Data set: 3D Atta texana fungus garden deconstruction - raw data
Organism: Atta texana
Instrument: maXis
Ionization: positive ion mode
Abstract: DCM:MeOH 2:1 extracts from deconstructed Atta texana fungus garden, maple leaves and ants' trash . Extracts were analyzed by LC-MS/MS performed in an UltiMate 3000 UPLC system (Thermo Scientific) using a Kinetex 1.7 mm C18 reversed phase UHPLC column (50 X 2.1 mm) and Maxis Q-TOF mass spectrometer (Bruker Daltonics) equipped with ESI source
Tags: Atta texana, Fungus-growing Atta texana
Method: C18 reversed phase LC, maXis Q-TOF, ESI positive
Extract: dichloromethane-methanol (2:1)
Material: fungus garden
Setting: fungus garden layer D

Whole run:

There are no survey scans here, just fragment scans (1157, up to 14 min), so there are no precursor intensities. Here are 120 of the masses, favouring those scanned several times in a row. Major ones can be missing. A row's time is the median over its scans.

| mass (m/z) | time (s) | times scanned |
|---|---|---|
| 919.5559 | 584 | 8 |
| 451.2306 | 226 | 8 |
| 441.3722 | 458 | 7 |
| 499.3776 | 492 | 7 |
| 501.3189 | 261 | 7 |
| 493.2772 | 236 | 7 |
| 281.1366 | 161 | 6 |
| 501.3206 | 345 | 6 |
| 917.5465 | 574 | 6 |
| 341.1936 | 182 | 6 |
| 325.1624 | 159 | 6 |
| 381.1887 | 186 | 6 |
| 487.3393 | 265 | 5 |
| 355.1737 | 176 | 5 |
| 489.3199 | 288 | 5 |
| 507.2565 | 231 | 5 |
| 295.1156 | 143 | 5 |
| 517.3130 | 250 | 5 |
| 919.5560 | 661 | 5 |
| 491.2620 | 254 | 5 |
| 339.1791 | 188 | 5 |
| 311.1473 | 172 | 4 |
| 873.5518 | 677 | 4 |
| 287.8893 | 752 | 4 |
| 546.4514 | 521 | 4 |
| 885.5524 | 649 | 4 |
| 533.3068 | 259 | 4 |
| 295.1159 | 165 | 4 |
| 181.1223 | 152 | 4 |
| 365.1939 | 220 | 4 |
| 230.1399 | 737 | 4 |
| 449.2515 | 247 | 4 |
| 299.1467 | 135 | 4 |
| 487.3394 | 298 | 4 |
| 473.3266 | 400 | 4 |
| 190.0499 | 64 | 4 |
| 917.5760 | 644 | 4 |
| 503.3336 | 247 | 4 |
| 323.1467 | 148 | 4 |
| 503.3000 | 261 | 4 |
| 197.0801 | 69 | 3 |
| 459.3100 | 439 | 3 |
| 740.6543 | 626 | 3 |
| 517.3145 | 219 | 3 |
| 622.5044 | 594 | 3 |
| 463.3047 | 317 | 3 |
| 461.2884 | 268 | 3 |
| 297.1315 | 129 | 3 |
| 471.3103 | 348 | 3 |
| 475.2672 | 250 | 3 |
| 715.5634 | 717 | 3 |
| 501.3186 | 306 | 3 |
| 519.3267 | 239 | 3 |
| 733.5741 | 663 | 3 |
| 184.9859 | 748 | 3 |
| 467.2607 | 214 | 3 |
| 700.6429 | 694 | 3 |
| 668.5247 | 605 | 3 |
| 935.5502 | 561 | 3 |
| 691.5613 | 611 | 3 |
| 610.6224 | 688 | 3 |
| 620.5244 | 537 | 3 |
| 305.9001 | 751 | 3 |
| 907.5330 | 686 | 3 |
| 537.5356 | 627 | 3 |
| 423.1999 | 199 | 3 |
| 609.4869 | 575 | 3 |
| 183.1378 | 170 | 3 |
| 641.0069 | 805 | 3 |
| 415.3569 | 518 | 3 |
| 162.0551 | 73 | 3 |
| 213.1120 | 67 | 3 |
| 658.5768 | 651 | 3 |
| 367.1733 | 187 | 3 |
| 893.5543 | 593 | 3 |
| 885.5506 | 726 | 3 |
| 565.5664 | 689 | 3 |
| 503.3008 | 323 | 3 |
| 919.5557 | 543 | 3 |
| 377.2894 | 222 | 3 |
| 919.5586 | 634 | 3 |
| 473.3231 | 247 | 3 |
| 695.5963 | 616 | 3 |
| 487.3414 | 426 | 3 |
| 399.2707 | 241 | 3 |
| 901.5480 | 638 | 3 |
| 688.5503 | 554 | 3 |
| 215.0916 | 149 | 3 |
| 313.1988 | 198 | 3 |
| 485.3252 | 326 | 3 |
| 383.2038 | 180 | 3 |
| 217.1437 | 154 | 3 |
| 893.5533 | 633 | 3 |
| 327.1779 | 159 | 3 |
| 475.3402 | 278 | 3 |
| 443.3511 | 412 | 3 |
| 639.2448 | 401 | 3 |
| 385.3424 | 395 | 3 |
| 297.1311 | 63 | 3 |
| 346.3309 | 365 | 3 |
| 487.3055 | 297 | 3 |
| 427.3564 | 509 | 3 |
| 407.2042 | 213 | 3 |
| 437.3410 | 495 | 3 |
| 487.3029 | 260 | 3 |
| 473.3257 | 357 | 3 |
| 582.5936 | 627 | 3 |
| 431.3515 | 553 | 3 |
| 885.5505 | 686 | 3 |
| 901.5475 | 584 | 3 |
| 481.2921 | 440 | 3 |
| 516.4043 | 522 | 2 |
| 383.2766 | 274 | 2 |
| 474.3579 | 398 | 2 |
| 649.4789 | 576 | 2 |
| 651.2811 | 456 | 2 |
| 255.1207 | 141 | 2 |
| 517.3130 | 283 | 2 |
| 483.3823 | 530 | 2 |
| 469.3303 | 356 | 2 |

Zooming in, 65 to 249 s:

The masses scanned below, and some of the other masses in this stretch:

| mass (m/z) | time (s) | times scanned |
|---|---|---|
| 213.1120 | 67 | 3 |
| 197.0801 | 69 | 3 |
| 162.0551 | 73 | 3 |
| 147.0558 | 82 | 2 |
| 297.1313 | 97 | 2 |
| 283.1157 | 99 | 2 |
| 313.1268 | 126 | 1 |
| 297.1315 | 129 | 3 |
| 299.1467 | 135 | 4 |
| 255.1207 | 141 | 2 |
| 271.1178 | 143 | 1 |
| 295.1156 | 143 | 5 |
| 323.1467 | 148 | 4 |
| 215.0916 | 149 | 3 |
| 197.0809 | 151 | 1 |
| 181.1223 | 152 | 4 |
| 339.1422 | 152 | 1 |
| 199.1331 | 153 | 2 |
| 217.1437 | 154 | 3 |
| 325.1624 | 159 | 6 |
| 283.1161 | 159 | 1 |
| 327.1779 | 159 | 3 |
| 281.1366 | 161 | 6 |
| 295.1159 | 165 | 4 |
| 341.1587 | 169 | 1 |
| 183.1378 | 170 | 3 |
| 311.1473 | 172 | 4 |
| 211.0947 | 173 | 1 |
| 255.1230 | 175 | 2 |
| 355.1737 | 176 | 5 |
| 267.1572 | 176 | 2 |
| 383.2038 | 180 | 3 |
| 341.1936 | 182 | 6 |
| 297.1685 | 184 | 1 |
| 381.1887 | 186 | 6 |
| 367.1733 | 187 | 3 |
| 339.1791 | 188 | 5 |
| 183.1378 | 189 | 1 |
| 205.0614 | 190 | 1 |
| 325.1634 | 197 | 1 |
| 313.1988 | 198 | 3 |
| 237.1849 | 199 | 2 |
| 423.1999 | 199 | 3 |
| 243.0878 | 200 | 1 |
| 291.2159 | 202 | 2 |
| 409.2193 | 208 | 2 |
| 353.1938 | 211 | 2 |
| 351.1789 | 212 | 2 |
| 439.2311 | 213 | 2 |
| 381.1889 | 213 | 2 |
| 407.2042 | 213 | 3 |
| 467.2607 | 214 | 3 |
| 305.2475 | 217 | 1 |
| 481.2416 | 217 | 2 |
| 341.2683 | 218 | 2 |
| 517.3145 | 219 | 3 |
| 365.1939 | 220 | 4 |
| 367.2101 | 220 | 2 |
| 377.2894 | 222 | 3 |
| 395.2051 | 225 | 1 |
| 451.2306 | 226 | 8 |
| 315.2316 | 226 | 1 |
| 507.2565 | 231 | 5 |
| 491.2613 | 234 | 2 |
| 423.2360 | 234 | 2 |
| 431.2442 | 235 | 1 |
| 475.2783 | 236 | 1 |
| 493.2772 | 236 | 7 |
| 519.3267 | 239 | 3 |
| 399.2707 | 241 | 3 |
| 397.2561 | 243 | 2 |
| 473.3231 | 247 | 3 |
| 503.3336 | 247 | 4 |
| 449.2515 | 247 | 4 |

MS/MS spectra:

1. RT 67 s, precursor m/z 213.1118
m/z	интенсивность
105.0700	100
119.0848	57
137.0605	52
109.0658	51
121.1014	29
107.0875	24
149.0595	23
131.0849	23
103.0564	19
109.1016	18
The ion is C11H17O4+.
Peak formulas, by exact mass: 105.0700: C8H9+ loss of C3H8O4; 109.1016: C8H13+ loss of C3H4O4; 119.0848: C9H11+ loss of C2H6O4; 131.0849: C10H11+; 137.0605: C8H9O2+ loss of C3H8O2; 149.0595: C9H9O2+

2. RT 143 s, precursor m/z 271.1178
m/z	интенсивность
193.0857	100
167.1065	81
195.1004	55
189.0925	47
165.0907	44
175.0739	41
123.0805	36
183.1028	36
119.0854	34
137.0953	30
Best ion formula, uncertain: C13H19O6+.

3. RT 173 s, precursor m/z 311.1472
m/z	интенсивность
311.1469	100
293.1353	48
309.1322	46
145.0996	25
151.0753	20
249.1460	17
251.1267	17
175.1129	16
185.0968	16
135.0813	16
Best ion formula, uncertain: C16H23O6+. This scan alone may not settle the call.

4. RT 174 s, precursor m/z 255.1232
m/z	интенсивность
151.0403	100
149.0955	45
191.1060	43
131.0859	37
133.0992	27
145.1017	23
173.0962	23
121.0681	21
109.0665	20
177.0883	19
Best ion formula, uncertain: C13H19O5+.

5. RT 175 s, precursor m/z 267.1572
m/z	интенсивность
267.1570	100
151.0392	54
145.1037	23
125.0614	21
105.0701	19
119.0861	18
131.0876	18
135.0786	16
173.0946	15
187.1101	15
No annotation.

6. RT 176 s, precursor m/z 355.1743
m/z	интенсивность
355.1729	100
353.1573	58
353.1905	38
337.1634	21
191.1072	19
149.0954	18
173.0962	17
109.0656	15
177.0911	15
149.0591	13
Best ion formula, uncertain: C18H27O7+.

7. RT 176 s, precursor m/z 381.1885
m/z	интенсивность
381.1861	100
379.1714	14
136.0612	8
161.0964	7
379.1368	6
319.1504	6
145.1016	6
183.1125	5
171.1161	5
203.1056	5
By mass alone: 171.1161 C13H15+.

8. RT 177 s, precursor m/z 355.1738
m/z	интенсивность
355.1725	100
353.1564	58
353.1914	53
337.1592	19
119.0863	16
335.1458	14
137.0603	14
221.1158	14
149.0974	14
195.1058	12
Best ion formula, uncertain: C16H28NaO7+. This scan alone may not settle the call.

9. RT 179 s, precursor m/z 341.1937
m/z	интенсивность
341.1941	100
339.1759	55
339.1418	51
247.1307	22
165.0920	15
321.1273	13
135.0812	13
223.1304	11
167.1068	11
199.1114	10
By mass alone: 135.0812 C9H11O+.

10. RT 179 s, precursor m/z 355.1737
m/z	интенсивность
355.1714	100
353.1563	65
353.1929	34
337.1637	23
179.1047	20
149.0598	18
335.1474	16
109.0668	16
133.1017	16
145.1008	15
Best ion formula, uncertain: C16H28NaO7+. This scan alone may not settle the call.

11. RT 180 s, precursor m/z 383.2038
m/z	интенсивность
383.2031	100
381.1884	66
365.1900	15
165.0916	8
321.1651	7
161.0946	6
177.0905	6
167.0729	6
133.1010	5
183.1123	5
By mass alone: 165.0916 C10H13O2+.

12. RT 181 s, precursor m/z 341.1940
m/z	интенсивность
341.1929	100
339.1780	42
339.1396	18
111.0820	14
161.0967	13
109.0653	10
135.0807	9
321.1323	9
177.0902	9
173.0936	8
By mass alone: 135.0807 C9H11O+, 109.0653 C7H9O+.

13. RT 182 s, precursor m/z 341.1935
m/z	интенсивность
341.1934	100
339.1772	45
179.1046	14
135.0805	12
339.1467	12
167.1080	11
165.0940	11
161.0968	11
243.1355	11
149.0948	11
By mass alone: 135.0805 C9H11O+.

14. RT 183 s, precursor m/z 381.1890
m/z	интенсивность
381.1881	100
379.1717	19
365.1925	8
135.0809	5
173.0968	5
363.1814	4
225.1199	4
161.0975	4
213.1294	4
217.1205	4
Best ion formula, uncertain: C18H30NaO7+. This ion alone may not settle the call.

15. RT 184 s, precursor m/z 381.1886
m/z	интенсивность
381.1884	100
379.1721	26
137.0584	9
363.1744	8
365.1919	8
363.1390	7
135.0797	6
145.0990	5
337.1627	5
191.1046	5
Best ion formula, uncertain: C18H30NaO7+. This ion alone may not settle the call.

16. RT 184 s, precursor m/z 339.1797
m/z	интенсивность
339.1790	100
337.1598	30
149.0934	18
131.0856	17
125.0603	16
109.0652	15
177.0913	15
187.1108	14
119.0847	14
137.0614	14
Best ion formula, uncertain: C18H27O6+.

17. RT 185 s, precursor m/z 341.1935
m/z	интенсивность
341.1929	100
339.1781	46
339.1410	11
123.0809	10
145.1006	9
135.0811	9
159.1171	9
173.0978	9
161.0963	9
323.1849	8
By mass alone: 159.1171 C12H15+, 135.0811 C9H11O+, 123.0809 C8H11O+. Formula candidates: C16H30NaO6+ 0.12.

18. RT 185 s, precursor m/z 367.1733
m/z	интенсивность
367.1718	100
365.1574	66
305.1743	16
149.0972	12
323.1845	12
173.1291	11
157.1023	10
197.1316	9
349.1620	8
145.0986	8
Losses from the precursor: H2O to 349.1620, CO2 to 323.1845.

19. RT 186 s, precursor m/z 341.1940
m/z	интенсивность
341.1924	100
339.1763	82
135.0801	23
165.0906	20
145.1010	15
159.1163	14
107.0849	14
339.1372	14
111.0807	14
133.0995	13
By mass alone: 159.1163 C12H15+, 111.0807 C7H11O+, 107.0849 C8H11+.

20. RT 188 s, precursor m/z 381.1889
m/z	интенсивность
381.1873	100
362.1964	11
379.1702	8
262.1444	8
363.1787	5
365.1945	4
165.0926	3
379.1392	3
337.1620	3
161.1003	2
Losses from the precursor: H2O to 363.1787.

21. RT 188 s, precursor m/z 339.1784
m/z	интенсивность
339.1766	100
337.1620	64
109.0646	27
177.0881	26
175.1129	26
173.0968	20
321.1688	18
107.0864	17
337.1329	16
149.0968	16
Losses from the precursor: H2O to 321.1688.

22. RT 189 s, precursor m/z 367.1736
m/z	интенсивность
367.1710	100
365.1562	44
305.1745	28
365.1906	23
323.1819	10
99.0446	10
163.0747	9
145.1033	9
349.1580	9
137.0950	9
By mass alone: 99.0446 C5H7O2+.

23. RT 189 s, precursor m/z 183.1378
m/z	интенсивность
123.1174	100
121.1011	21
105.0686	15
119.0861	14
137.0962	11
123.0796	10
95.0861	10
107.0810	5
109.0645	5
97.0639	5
Ion C11H19O2+, likely [M+H]+ of C11H18O2; structure open.
Peak formulas, by exact mass: 95.0861: C7H11+ loss of C4H8O2; 97.0639: C6H9O+ loss of C5H10O; 109.0645: C7H9O+ loss of C4H10O; 119.0861: C9H11+; 123.0796: C8H11O+ loss of C3H8O; 123.1174: C9H15+ loss of C2H4O2; 137.0962: C9H13O+ loss of C2H6O

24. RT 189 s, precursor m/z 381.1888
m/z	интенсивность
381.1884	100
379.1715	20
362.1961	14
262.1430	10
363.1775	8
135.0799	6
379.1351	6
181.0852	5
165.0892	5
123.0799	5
Best ion formula, uncertain: C20H29O7+. This scan alone may not settle the call.

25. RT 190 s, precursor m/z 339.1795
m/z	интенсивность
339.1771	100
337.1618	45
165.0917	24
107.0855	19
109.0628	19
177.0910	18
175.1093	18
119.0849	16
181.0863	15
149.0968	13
By mass alone: 165.0917 C10H13O2+, 149.0968 C10H13O+, 119.0849 C9H11+, 107.0855 C8H11+.

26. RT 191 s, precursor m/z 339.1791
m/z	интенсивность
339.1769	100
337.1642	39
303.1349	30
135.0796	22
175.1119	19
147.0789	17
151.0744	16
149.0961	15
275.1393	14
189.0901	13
By mass alone: 149.0961 C10H13O+.

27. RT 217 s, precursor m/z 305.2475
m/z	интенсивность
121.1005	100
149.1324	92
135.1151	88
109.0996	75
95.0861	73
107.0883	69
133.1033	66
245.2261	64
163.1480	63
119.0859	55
The ion is C20H33O2+.
Peak formulas, by exact mass: 95.0861: C7H11+; 119.0859: C9H11+ loss of C11H22O2; 149.1324: C11H17+ loss of C9H16O2; 163.1480: C12H19+ loss of C8H14O2; 245.2261: C18H29+ loss of C2H4O2

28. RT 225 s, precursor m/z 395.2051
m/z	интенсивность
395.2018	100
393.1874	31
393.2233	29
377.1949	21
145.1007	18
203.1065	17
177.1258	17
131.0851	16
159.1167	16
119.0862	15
Losses from the precursor: H2O to 377.1949. By mass alone: 159.1167 C12H15+, 131.0851 C10H11+, 119.0862 C9H11+.

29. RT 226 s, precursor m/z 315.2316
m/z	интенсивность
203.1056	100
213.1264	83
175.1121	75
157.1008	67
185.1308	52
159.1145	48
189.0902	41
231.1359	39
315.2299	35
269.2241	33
The ion is C21H31O2+. This scan alone may not settle the call.
Peak formulas, by exact mass: 157.1008: C12H13+ loss of C9H18O2; 175.1121: C12H15O+ loss of C9H16O; 189.0902: C12H13O2+ loss of C9H18; 203.1056: C13H15O2+ loss of C8H16; 213.1264: C15H17O+ loss of C6H14O; 315.2299: C21H31O2+ precursor
Possible structures for C21H30O2 [M+H]+ (probability): 0.22 16-Dehydropregnenolone, CC(=O)C1=CCC2C3CC=C4CC(O)CCC4(C)C3CCC12C; 0.78 none of these

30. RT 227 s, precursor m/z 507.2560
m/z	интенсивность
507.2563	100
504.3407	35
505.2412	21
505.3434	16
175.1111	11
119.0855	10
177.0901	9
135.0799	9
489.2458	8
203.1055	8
Best ion formula, uncertain: C25H40NaO9+. This scan alone may not settle the call.
Peak formulas, by exact mass: 119.0855: C9H11+; 135.0799: C9H11O+; 175.1111: C12H15O+; 177.0901: C11H13O2+; 203.1055: C13H15O2+; 489.2458: C25H38NaO8+ loss of H2O; 507.2563: C25H40NaO9+ precursor

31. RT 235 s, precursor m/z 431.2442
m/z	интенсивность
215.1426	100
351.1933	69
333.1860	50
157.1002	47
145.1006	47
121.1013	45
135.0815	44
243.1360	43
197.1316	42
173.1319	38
Best ion formula, uncertain: C25H35O6+. May be an in-source fragment.
Peak formulas, by exact mass: 157.1002: C12H13+; 173.1319: C13H17+; 197.1316: C15H17+; 215.1426: C15H19O+; 333.1860: C23H25O2+; 351.1933: C23H27O3+

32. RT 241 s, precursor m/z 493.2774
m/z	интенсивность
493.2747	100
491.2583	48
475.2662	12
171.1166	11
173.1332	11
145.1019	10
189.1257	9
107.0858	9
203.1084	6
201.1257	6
Best ion formula, uncertain: C25H42NaO8+. This scan alone may not settle the call.
Peak formulas, by exact mass: 107.0858: C8H11+; 171.1166: C13H15+; 173.1332: C13H17+; 189.1257: C11H18NaO+; 201.1257: C12H18NaO+; 475.2662: C25H40NaO7+ loss of H2O; 493.2747: C25H42NaO8+ precursor

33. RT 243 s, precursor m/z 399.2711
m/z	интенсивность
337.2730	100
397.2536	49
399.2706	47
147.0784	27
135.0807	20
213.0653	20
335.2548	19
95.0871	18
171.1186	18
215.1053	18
Best ion formula, uncertain: C20H40NaO6+. This scan alone may not settle the call.

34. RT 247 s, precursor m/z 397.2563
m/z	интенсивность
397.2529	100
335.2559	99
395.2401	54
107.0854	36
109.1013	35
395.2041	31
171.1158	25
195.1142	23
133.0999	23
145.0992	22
By mass alone: 171.1158 C13H15+, 109.1013 C8H13+, 107.0854 C8H11+.

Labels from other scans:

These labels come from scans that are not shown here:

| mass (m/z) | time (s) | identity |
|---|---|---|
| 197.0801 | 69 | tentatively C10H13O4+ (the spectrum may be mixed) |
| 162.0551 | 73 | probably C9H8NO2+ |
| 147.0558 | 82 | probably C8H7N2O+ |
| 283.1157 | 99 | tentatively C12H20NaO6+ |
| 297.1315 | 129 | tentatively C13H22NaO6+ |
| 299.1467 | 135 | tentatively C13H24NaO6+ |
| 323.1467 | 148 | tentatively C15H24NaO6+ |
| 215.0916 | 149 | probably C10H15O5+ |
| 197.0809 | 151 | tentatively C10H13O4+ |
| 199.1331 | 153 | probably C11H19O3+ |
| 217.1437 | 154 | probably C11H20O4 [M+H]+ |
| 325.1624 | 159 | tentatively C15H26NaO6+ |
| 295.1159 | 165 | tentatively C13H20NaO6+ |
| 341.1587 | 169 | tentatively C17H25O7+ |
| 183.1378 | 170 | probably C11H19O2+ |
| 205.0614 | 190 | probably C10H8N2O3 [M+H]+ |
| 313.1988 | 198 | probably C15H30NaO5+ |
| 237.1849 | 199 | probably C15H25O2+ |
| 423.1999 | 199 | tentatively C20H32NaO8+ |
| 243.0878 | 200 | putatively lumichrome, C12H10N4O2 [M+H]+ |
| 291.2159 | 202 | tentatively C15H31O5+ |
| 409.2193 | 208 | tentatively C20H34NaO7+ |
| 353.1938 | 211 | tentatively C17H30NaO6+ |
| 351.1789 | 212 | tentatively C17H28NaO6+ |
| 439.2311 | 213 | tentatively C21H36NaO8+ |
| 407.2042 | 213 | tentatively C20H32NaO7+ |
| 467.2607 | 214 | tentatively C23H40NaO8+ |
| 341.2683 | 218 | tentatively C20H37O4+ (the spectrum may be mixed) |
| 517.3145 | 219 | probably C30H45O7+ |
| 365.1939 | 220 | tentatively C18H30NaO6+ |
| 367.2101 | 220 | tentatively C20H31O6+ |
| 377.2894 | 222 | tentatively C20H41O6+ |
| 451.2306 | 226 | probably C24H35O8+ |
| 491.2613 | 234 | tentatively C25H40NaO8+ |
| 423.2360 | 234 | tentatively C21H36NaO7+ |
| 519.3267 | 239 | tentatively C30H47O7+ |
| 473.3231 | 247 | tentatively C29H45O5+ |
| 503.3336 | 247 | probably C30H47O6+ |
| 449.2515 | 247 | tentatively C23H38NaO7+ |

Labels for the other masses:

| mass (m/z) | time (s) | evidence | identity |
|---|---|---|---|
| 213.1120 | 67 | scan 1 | C11H17O4+ |
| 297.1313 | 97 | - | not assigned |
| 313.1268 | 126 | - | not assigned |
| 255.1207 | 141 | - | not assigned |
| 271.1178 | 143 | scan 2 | tentatively C13H19O6+ |
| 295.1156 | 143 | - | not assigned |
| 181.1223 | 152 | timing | probably [M+H-2H2O]+ of the molecule that gives 217.1437 (C11H20O4) |
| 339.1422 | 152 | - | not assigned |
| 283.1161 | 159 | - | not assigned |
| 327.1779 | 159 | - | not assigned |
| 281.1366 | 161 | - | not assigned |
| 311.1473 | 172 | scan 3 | tentatively C16H23O6+ |
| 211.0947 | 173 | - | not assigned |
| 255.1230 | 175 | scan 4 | tentatively C13H19O5+ |
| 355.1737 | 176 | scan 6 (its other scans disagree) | tentatively C18H27O7+ |
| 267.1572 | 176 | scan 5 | not assigned |
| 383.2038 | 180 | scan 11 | not assigned |
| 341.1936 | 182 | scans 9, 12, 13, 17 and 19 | not assigned |
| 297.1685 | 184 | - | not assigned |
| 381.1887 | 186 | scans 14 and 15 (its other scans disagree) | tentatively C18H30NaO7+ |
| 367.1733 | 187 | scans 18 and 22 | not assigned |
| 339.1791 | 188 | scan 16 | tentatively C18H27O6+ |
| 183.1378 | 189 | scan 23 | probably C11H18O2 [M+H]+ |
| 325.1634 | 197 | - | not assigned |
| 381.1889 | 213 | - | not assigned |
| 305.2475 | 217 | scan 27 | C20H33O2+ |
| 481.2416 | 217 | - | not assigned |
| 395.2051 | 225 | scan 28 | not assigned |
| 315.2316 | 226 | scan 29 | probably C21H31O2+ |
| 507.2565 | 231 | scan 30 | tentatively C25H40NaO9+ |
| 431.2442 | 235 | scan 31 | tentatively C25H35O6+ |
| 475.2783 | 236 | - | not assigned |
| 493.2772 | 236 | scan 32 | tentatively C25H42NaO8+ |
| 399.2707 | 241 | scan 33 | tentatively C20H40NaO6+ |
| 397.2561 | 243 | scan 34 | not assigned |

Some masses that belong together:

- At 154 s, 2 masses probably come from one molecule, C11H20O4: 217.1437 [M+H]+ and 181.1223 [M+H-2H2O]+.